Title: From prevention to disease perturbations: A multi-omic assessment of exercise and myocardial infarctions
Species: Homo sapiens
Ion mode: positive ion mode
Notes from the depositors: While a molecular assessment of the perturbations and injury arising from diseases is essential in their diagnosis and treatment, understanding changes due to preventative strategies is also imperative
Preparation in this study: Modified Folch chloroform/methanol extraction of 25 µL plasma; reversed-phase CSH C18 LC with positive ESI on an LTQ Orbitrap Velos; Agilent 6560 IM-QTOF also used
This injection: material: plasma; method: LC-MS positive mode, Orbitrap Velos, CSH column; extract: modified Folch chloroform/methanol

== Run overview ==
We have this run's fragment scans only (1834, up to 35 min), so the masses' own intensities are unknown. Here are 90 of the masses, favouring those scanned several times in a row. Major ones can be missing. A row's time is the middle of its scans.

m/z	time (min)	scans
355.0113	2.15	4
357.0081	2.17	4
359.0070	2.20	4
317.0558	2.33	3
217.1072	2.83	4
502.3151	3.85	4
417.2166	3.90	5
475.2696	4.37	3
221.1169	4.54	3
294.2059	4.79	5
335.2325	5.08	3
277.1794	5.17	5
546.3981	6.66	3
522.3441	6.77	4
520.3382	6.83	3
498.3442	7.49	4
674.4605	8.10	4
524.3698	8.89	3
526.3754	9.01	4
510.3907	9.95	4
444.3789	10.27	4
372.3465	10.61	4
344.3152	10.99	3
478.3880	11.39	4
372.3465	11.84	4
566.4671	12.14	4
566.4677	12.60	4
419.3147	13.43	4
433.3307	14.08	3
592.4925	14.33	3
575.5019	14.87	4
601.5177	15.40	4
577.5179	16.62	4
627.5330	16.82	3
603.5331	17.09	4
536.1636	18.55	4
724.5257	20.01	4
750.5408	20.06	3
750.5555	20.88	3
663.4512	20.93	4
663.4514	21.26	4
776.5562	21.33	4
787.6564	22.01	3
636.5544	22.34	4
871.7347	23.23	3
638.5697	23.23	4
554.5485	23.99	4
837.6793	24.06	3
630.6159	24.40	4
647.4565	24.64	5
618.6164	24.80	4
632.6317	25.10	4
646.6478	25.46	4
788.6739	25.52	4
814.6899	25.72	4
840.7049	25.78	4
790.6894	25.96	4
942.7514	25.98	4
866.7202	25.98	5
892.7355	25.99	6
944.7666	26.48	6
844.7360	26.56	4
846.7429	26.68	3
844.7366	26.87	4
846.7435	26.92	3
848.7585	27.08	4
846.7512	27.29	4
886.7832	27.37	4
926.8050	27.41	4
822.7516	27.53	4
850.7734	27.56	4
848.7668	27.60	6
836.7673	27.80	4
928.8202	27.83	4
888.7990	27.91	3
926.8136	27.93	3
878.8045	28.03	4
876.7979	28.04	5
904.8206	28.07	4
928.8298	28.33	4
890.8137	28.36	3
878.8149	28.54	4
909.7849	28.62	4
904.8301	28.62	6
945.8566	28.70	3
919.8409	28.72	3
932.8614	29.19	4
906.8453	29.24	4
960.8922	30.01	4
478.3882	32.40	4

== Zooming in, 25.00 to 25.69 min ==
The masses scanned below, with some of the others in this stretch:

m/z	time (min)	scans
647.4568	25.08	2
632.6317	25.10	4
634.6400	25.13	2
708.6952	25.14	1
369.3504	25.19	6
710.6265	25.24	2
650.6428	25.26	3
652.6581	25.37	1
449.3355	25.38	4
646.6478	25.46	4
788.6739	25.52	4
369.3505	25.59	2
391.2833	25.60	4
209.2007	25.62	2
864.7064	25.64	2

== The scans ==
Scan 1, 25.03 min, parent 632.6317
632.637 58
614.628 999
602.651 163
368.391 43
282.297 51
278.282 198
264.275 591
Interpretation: Composition C42H82NO2+; not identified further. A better scan would help confirm this.

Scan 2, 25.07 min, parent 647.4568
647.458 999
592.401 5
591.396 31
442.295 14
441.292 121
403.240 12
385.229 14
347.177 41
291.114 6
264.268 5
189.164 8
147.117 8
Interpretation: [M+H]+ of C42H63O3P; best candidate, uncertain: Irgafos 168, CC(C)(C)c1ccc(OP(Oc2ccc(C(C)(C)C)cc2C(C)(C)C)Oc2ccc(C(C)(C)C)cc2C(C)(C)C)c(C(C)(C)C)c1. Likely class: Benzene and substituted derivatives.
Possible structures for C42H63O3P [M+H]+ (probability):
Irgafos 168, CC(C)(C)c1ccc(OP(Oc2ccc(C(C)(C)C)cc2C(C)(C)C)Oc2ccc(C(C)(C)C)cc2C(C)(C)C)c(C(C)(C)C)c1 0.61
tris(3,5-ditert-butylphenyl) phosphite, CC(C)(C)c1cc(OP(Oc2cc(C(C)(C)C)cc(C(C)(C)C)c2)Oc2cc(C(C)(C)C)cc(C(C)(C)C)c2)cc(C(C)(C)C)c1 0.07
none of these 0.32
Assigned peaks:
147.117 = C11H15+
189.164 = C14H21+
291.114 = C16H20O3P+
347.177 = C20H28O3P+
403.240 = C24H36O3P+
591.396 = C38H56O3P+
647.458 = precursor

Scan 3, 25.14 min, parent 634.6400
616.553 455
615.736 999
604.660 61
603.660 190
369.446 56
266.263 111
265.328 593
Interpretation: Reads as inorganic or metal-containing ion.

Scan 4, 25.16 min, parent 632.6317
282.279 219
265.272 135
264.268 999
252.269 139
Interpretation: Lipid: Cer 18:1;O2/24:0 (C42H83NO3, [M+H-H2O]+).
Assigned peaks:
252.269 = C17H34N+
264.268 = C18H34N+
282.279 = C18H36NO+

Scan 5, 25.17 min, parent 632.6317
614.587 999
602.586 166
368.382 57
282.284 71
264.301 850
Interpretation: Composition C42H82NO2+; not identified further. A better scan would help confirm this. Some main peaks are unassigned, so the spectrum may be mixed.

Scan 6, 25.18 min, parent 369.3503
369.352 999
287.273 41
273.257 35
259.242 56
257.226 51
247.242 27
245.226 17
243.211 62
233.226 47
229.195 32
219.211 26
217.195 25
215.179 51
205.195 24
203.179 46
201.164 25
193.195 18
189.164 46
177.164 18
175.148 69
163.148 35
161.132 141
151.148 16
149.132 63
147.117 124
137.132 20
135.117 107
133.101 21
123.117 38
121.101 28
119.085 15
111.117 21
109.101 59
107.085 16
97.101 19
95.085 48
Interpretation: Composition C27H45+; not identified further. Likely class: Steroids and steroid derivatives.
Assigned peaks:
95.085 = C7H11+
97.101 = C7H13+
107.085 = C8H11+
109.101 = C8H13+
111.117 = C8H15+
119.085 = C9H11+
121.101 = C9H13+
123.117 = C9H15+
133.101 = C10H13+
135.117 = C10H15+
137.132 = C10H17+
147.117 = C11H15+
149.132 = C11H17+
151.148 = C11H19+
161.132 = C12H17+
163.148 = C12H19+
175.148 = C13H19+
177.164 = C13H21+
189.164 = C14H21+
193.195 = C14H25+
201.164 = C15H21+
203.179 = C15H23+
205.195 = C15H25+
215.179 = C16H23+
217.195 = C16H25+
219.211 = C16H27+
229.195 = C17H25+
233.226 = C17H29+
243.211 = C18H27+
245.226 = C18H29+
247.242 = C18H31+
257.226 = C19H29+
259.242 = C19H31+
273.257 = C20H33+
287.273 = C21H35+
369.352 = precursor

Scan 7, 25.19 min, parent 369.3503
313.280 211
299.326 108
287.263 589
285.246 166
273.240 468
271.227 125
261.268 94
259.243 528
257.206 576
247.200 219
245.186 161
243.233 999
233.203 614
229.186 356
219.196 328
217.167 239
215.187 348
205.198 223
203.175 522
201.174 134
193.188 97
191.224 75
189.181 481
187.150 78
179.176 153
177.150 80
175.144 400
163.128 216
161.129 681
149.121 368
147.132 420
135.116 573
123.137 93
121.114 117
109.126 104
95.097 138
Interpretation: Tentative composition C27H45+. A better scan would help confirm this. Some main peaks are unassigned, so the spectrum may be mixed.

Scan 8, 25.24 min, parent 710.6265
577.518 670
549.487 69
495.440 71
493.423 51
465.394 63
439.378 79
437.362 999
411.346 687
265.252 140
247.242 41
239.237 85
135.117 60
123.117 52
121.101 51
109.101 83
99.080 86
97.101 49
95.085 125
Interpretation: triacylglycerol; TG 40:1; C43H80O6; [M+NH4]+. Only the total of carbons and double bonds is known.
Assigned peaks:
95.085 = C7H11+
97.101 = C7H13+
99.080 = C6H11O+
109.101 = C8H13+
121.101 = C9H13+
123.117 = C9H15+
135.117 = C10H15+
239.237 = C16H31O+
247.242 = C18H31+
265.252 = C18H33O+
411.346 = C25H47O4+
437.362 = C27H49O4+
439.378 = C27H51O4+
465.394 = C29H53O4+
493.423 = C31H57O4+
495.440 = C31H59O4+
549.487 = C35H65O4+
577.518 = C37H69O4+

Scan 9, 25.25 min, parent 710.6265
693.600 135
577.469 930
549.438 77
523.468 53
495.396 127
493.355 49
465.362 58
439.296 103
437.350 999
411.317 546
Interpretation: Composition C43H84NO6+; not identified further. A better scan would help confirm this. Some main peaks are unassigned, so the spectrum may be mixed.

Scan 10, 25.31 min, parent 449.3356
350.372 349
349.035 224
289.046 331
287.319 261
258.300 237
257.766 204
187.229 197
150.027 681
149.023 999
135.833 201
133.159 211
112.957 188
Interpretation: Tentative composition C26H45N2O4+.

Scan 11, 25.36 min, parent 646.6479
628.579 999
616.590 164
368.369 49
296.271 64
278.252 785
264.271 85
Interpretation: Composition C43H84NO2+; not identified further. A better scan would help confirm this. Some main peaks are unassigned, so the spectrum may be mixed.

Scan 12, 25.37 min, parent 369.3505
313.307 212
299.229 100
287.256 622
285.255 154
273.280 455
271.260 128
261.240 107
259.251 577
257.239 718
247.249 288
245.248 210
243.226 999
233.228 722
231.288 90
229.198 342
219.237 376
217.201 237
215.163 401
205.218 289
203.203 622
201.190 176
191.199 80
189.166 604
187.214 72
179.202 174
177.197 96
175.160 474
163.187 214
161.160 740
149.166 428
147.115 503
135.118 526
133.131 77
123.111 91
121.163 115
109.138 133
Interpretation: Tentative composition C27H45+. A better scan would help confirm this. Some main peaks are unassigned, so the spectrum may be mixed.

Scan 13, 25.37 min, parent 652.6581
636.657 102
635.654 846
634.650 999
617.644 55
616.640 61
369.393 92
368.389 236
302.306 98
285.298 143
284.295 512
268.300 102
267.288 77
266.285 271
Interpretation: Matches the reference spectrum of Cer 42:0;O2: C42H85NO3, ion [M+H]+. Only the total of carbons and double bonds is known. (ceramide).
Assigned peaks:
266.285 = C18H36N+
284.295 = C18H38NO+
302.306 = C18H40NO2+
368.389 = C24H50NO+
616.640 = C42H82NO+
634.650 = C42H84NO2+

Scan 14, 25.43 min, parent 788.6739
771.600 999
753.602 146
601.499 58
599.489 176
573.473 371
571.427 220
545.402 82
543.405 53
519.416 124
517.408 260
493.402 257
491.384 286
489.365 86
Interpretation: Composition C49H90NO6+; not identified further. A better scan would help confirm this. Some main peaks are unassigned, so the spectrum may be mixed.

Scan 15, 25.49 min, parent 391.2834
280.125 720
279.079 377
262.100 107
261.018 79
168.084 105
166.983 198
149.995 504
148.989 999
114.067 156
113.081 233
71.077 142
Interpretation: Tentative composition C24H39O4+. A better scan would help confirm this. Some main peaks are unassigned, so the spectrum may be mixed.

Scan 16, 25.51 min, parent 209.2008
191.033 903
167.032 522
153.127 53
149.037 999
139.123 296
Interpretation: Composition C13H25N2+; not identified further. A better scan would help confirm this. Some main peaks are unassigned, so the spectrum may be mixed.

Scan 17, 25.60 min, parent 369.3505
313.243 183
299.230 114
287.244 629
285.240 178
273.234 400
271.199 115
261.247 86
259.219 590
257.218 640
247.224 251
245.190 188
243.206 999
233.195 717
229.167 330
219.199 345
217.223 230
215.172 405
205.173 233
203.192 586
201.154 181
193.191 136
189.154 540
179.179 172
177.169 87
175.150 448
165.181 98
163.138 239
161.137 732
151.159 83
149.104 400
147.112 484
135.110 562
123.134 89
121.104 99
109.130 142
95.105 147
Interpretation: Tentative composition C27H45+. A better scan would help confirm this. Some main peaks are unassigned, so the spectrum may be mixed.

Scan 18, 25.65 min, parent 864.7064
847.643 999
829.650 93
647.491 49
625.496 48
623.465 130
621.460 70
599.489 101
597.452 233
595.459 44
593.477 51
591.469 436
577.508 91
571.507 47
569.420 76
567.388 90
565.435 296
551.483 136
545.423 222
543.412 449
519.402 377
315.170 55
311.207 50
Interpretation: Tentative composition C55H94NO6+.

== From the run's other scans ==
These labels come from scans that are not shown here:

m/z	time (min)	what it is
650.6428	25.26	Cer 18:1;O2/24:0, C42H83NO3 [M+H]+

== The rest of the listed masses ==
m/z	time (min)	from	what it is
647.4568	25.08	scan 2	tentatively Irgafos 168, C42H63O3P [M+H]+, usually a lab contaminant
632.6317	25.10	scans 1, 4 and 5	Cer 18:1;O2/24:0, C42H83NO3 [M+H-H2O]+
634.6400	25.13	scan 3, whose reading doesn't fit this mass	no label
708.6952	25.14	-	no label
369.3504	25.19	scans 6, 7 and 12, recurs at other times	C27H45+ (perhaps background, or a peak's tail)
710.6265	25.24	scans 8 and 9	TG 40:1, C43H80O6 [M+NH4]+
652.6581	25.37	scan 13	putatively Cer 42:0;O2, C42H85NO3 [M+H]+
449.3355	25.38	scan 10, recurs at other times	tentatively C26H45N2O4+ (perhaps background, or a peak's tail)
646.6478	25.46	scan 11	probably C43H84NO2+ (the spectrum may be mixed)
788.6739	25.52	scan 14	probably C49H90NO6+ (the spectrum may be mixed)
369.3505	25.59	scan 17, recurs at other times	tentatively C27H45+ (the spectrum may be mixed) (perhaps background, or a peak's tail)
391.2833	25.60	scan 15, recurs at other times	tentatively C24H39O4+ (the spectrum may be mixed) (perhaps background, or a peak's tail)
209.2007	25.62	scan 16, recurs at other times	probably C13H25N2+ (the spectrum may be mixed) (perhaps background, or a peak's tail)
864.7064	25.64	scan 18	tentatively C55H94NO6+